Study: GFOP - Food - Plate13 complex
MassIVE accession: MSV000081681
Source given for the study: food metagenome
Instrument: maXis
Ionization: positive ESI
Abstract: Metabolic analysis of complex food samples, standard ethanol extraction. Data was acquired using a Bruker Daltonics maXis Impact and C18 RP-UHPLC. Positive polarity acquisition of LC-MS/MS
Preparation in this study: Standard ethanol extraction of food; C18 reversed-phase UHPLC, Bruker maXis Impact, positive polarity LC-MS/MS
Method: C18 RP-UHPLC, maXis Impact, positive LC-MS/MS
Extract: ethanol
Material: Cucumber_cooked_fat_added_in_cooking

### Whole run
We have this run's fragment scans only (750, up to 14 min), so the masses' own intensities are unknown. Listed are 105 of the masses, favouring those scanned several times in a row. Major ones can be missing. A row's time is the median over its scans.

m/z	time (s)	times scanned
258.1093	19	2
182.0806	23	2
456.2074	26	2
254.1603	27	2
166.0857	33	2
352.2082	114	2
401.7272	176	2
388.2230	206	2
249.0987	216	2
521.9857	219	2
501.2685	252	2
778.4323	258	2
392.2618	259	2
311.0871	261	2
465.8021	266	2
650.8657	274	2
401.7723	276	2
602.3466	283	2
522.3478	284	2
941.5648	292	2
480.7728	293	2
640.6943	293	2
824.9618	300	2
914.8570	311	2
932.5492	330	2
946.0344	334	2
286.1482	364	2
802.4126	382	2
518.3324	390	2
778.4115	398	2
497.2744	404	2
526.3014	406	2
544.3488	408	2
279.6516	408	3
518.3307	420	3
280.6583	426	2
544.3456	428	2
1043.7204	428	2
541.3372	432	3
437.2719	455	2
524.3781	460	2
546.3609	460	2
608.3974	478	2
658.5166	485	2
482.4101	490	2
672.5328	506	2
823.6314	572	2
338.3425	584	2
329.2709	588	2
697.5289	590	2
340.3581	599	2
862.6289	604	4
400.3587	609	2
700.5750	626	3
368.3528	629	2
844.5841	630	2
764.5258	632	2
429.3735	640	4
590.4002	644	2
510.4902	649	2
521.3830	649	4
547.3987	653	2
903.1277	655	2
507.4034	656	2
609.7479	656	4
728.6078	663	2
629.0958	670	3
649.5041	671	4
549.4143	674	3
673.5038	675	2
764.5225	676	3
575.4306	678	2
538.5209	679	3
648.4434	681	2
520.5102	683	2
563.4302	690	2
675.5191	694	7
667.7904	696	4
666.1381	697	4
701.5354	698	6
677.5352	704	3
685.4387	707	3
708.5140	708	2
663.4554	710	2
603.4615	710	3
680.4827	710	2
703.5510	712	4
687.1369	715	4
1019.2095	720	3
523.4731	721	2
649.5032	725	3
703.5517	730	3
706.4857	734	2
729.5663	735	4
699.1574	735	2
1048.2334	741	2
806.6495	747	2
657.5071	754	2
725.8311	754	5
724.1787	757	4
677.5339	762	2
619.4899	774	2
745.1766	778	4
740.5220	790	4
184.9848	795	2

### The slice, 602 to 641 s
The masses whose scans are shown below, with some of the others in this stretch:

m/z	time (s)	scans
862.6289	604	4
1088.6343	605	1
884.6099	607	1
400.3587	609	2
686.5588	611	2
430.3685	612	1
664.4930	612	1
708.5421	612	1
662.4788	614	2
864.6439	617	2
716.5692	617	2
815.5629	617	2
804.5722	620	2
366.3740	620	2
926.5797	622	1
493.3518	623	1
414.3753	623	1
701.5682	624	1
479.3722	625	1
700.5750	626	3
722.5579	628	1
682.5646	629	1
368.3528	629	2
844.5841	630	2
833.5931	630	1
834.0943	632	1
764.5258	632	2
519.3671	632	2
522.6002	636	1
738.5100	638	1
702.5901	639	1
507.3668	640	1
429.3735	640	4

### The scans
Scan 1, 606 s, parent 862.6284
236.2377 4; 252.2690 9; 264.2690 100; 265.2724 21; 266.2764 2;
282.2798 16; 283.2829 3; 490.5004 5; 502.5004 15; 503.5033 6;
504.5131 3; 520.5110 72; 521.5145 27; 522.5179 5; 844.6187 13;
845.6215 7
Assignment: [M+H]+ of Hex2Cer 18:1;O2/16:0, C46H87NO13; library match, given at the level the spectrum supports. Double-bond positions are not determined.
Peaks:
- 844.6187 C46H86NO12+ (loss of H2O)
- 520.5110 C34H66NO2+
- 504.5131 C34H66NO+
- 502.5004 C34H64NO+
- 490.5004 C33H64NO+
- 282.2798 C18H36NO+
- 264.2690 C18H34N+
- 252.2690 C17H34N+

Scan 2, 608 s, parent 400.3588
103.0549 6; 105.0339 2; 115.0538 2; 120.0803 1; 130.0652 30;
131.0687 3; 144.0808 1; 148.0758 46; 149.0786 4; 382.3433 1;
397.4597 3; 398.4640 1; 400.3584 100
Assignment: Tentative composition C27H46NO+. This scan alone may not settle the call.
Peaks:
- 400.3584 C27H46NO+ (precursor)
- 148.0758 C9H10NO+
- 130.0652 C9H8N+
- 115.0538 C9H7+
- 105.0339 C7H5O+
- 103.0549 C8H7+
Candidates for C27H45NO [M+H]+, with the chance of each:
- 3-octadecylimino-1,2-dihydroinden-4-ol, CCCCCCCCCCCCCCCCCCN=C1CCc2cccc(O)c21 0.16
- none of these 0.84

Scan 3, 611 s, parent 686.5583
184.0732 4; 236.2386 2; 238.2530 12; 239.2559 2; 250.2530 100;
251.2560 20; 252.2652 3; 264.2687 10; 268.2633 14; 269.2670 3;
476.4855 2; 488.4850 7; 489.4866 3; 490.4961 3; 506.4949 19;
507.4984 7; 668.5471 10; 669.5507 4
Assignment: Tentatively the lipid HexCer 33:1;O2 (C39H75NO8, [M+H]+).
Peaks:
- 668.5471 C39H74NO7+ (loss of H2O)
- 506.4949 C33H64NO2+
- 488.4850 C33H62NO+
- 268.2633 C17H34NO+
- 264.2687 C18H34N+
- 250.2530 C17H32N+
- 238.2530 C16H32N+

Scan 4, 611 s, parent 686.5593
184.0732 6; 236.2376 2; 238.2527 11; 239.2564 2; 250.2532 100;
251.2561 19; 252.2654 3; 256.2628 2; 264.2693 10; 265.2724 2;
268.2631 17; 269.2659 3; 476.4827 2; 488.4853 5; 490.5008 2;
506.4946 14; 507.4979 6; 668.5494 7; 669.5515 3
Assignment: Tentatively the lipid HexCer 33:1;O2 (C39H75NO8, [M+H]+).
Peaks:
- 668.5494 C39H74NO7+ (loss of H2O)
- 506.4946 C33H64NO2+
- 488.4853 C33H62NO+
- 268.2631 C17H34NO+
- 264.2693 C18H34N+
- 250.2532 C17H32N+
- 238.2527 C16H32N+

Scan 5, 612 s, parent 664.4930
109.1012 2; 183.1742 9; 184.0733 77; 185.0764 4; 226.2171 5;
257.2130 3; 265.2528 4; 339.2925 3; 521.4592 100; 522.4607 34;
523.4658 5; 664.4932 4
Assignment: Level 3: PC 27:0 | C35H70NO8P | [M+H]+.
Peaks:
- 664.4932 C35H71NO8P+ (precursor)
- 521.4592 C33H61O4+
- 265.2528 C18H33O+
- 226.2171 C14H28NO+
- 184.0733 C5H15NO4P+
- 183.1742 C12H23O+

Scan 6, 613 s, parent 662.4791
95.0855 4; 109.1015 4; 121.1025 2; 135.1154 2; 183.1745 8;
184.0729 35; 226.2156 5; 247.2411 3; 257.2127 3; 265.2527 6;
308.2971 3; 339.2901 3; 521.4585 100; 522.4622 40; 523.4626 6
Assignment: Mass differences fit C2H8NO4P to 521.4585. Ranked ion formulas (unconfirmed): C35H69NO8P+ 0.26; C42H64NO5+ 0.10.

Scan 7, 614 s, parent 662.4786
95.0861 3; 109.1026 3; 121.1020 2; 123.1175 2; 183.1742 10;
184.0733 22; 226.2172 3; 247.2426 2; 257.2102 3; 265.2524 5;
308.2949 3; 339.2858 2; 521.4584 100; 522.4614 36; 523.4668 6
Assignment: Formula only (level 4): ion C35H69NO8P+; adduct uncertain.
Peaks:
- 521.4584 C33H61O4+
- 265.2524 C18H33O+
- 184.0733 C5H15NO4P+
- 183.1742 C12H23O+

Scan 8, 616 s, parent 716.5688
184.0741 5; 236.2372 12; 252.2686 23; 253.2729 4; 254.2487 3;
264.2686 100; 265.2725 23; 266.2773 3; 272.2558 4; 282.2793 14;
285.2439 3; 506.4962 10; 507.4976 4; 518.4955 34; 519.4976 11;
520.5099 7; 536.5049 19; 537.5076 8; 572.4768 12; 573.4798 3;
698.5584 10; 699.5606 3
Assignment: Ion C40H78NO9+, likely [M+H]+ of C40H77NO9; structure open.
Peaks:
- 698.5584 C40H76NO8+ (loss of H2O)
- 536.5049 C34H66NO3+
- 520.5099 C34H66NO2+
- 518.4955 C34H64NO2+
- 506.4962 C33H64NO2+
- 282.2793 C18H36NO+
- 272.2558 C16H34NO2+
- 264.2686 C18H34N+
- 252.2686 C17H34N+
- 236.2372 C16H30N+

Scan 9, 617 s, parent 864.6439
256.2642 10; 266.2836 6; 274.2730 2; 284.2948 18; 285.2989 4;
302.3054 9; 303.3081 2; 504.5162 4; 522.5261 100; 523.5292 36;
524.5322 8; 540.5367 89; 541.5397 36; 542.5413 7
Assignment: Tentatively the lipid Hex2Cer 34:0;O2 (C46H89NO13, [M+H]+).
Peaks:
- 540.5367 C34H70NO3+
- 522.5261 C34H68NO2+
- 504.5162 C34H66NO+
- 302.3054 C18H40NO2+
- 284.2948 C18H38NO+
- 266.2836 C18H36N+
- 256.2642 C16H34NO+

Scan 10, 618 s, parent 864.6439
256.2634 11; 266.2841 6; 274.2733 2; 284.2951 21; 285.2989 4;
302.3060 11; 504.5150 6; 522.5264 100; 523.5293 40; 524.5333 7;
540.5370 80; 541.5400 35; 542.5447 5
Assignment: Tentatively the lipid Hex2Cer 34:0;O2 (C46H89NO13, [M+H]+). This scan alone may not settle the call.
Peaks:
- 540.5370 C34H70NO3+
- 522.5264 C34H68NO2+
- 504.5150 C34H66NO+
- 302.3060 C18H40NO2+
- 284.2951 C18H38NO+
- 266.2841 C18H36N+
- 256.2634 C16H34NO+

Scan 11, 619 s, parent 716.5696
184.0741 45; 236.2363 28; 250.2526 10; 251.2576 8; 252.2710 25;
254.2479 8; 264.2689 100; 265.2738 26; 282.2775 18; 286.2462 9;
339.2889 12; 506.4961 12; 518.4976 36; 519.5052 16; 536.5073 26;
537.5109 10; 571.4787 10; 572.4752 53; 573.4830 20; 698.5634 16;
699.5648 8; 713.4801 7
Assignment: Mass differences fit H2O to 698.5634, C6H12O6 to 536.5073. Ranked ion formulas (unconfirmed): C40H78NO9+ 0.34. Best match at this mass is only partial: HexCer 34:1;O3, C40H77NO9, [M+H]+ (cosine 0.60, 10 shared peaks). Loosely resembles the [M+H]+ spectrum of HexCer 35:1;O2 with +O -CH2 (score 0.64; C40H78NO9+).

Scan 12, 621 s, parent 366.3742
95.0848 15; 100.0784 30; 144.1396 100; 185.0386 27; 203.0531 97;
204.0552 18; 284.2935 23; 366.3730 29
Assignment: The ion is C24H48NO+. This scan alone may not settle the call.

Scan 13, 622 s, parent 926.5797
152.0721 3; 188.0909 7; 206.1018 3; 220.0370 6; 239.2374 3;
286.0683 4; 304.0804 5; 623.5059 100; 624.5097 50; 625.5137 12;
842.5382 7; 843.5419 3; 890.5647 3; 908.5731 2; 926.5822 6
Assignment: Tentatively CCC=CCC=CCC=CCC=CCC=CCC=CCCC(=O)OC(COC(=O)CCCCCCCCCCCCCCC)COP(=O)(O)OCCNCC1(O)OCC(O)C(O)C1O or a related isomer (C49H84NO13P, [M+H]+).
Peaks:
- 926.5822 C49H85NO13P+ (precursor)
- 188.0909 C8H14NO4+

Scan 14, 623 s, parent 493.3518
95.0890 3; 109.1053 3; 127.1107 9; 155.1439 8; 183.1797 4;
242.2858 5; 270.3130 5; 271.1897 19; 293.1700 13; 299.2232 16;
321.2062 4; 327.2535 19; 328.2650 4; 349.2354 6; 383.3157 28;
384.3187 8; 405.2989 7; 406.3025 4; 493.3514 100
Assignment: Ion C27H50NaO6+, likely [M+Na]+ of C27H50O6; structure open.
Peaks:
- 493.3514 C27H50NaO6+ (precursor)
- 349.2354 C19H34NaO4+
- 321.2062 C17H30NaO4+
- 299.2232 C17H31O4+
- 293.1700 C15H26NaO4+
- 155.1439 C10H19O+
- 127.1107 C8H15O+

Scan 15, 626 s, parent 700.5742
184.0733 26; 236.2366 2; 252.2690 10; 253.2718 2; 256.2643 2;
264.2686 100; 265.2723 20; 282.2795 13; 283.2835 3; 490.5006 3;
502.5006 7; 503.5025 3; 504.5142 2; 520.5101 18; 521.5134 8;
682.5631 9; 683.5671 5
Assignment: hexosylceramide; HexCer 18:1;O2/16:0; C40H77NO8; [M+H]+.
Peaks:
- 682.5631 C40H76NO7+ (loss of H2O)
- 520.5101 C34H66NO2+
- 502.5006 C34H64NO+
- 282.2795 C18H36NO+
- 264.2686 C18H34N+
- 252.2690 C17H34N+

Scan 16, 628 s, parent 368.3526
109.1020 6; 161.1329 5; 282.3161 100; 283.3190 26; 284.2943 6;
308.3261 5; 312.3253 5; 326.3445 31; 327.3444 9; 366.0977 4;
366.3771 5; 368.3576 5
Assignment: Ion C23H46NO2+, likely [M+H]+ of C23H45NO2; structure open.
Peaks:
- 326.3445 C21H44NO+ (loss of C2H2O)
- 312.3253 C20H42NO+ (loss of C3H4O)
- 284.2943 C18H38NO+ (loss of C5H8O)
- 282.3161 C19H40N+ (loss of C4H6O2)
- 161.1329 C12H17+
- 109.1020 C8H13+

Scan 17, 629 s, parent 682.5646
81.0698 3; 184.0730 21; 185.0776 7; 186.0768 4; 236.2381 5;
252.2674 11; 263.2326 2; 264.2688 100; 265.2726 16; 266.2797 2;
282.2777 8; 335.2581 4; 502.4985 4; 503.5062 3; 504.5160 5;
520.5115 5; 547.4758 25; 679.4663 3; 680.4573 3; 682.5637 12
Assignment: Comes out with scan 15, and the two masses fit one molecule, C40H77NO8, as [M+H]+ there and [M+H-H2O]+ here. Probably HexCer 34:1;O2, C40H77NO8, as [M+H-H2O]+.
Peaks:
- 682.5637 C40H76NO7+ (precursor)
- 547.4758 C35H63O4+
- 520.5115 C34H66NO2+
- 504.5160 C34H66NO+
- 335.2581 C21H35O3+
- 282.2777 C18H36NO+
- 264.2688 C18H34N+
- 252.2674 C17H34N+
- 236.2381 C16H30N+

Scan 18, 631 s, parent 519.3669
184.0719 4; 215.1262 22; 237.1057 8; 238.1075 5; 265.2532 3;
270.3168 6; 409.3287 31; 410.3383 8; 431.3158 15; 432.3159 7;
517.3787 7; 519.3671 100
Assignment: Tentative composition C29H52NaO6+.

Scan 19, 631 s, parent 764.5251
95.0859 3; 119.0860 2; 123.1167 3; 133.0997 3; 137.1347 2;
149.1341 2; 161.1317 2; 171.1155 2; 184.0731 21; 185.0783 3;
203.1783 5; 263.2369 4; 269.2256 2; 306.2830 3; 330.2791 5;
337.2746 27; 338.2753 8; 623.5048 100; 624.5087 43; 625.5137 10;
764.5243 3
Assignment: The ion is C43H75NO8P+.
Peaks:
- 764.5243 C43H75NO8P+ (precursor)
- 623.5048 C41H67O4+
- 337.2746 C21H37O3+
- 330.2791 C22H36NO+
- 263.2369 C18H31O+
- 203.1783 C15H23+
- 184.0731 C5H15NO4P+

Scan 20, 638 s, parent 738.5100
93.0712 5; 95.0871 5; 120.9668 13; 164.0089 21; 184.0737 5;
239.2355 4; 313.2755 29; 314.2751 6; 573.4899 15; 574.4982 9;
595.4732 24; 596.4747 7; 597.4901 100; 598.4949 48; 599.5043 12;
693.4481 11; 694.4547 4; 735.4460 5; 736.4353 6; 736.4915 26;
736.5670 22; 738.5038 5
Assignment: The ion is best explained as C41H73NO8P+.
Peaks:
- 738.5038 C41H73NO8P+ (precursor)
- 693.4481 C39H66O8P+ (loss of C2H7N)
- 599.5043 C39H67O4+
- 597.4901 C39H65O4+
- 573.4899 C37H65O4+
- 313.2755 C19H37O3+
- 239.2355 C16H31O+
- 164.0089 C4H7NO4P+
- 120.9668 C2H2O4P+
- 95.0871 C7H11+
- 93.0712 C7H9+

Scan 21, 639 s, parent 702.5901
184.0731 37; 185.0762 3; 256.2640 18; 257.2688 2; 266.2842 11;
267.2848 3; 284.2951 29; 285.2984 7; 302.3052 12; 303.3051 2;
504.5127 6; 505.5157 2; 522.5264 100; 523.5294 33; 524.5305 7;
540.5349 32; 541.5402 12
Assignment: Mass differences fit C6H10O5 to 540.5349, C6H12O6 to 522.5264.

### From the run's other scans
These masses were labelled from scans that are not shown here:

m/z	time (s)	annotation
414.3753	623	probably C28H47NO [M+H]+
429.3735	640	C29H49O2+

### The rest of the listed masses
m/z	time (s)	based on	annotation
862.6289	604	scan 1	putatively Hex2Cer 18:1;O2/16:0, C46H87NO13 [M+H]+
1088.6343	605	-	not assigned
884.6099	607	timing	probably [M+Na]+ of the molecule that gives 862.6289 (putatively Hex2Cer 18:1;O2/16:0)
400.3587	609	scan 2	tentatively C27H46NO+
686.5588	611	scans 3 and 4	tentatively HexCer 33:1;O2, C39H75NO8 [M+H]+
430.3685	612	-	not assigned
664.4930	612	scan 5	PC 27:0, C35H70NO8P [M+H]+
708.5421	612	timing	probably [M+Na]+ of the molecule that gives 686.5588 (tentatively HexCer 33:1;O2)
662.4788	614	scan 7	C35H69NO8P+
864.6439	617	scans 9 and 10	tentatively Hex2Cer 34:0;O2, C46H89NO13 [M+H]+
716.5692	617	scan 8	probably C40H77NO9 [M+H]+
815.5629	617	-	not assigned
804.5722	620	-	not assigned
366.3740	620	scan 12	probably C24H48NO+
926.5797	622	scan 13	tentatively CCC=CCC=CCC=CCC=CCC=CCC=CCCC(=O)OC(COC(=O)CCCCCCCCCCCCCCC)COP(=O)(O)OCCNCC1(O)OCC(O)C(O)C1O or an isomer, C49H84NO13P [M+H]+
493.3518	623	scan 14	probably C27H50O6 [M+Na]+
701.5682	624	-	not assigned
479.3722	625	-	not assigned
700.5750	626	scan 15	HexCer 18:1;O2/16:0, C40H77NO8 [M+H]+
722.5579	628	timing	probably [M+Na]+ of the molecule that gives 700.5750 (HexCer 18:1;O2/16:0)
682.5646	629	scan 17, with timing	probably [M+H-H2O]+ of the molecule that gives 700.5750 (HexCer 18:1;O2/16:0)
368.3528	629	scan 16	probably C23H45NO2 [M+H]+
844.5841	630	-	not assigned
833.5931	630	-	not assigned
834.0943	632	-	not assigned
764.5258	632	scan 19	C43H75NO8P+
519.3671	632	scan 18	tentatively C29H52NaO6+
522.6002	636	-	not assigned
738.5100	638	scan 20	C41H73NO8P+
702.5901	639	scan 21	not assigned
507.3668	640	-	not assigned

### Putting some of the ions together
- At 604 s, 2 masses probably come from one molecule, putatively Hex2Cer 18:1;O2/16:0 (C46H87NO13): 862.6289 [M+H]+ and 884.6099 [M+Na]+.
- At 611 s, 2 masses probably come from one molecule, tentatively HexCer 33:1;O2 (C39H75NO8): 686.5588 [M+H]+ and 708.5421 [M+Na]+.
- At 626 s, 3 masses probably come from one molecule, HexCer 18:1;O2/16:0 (C40H77NO8): 700.5750 [M+H]+, 722.5579 [M+Na]+ and 682.5646 [M+H-H2O]+.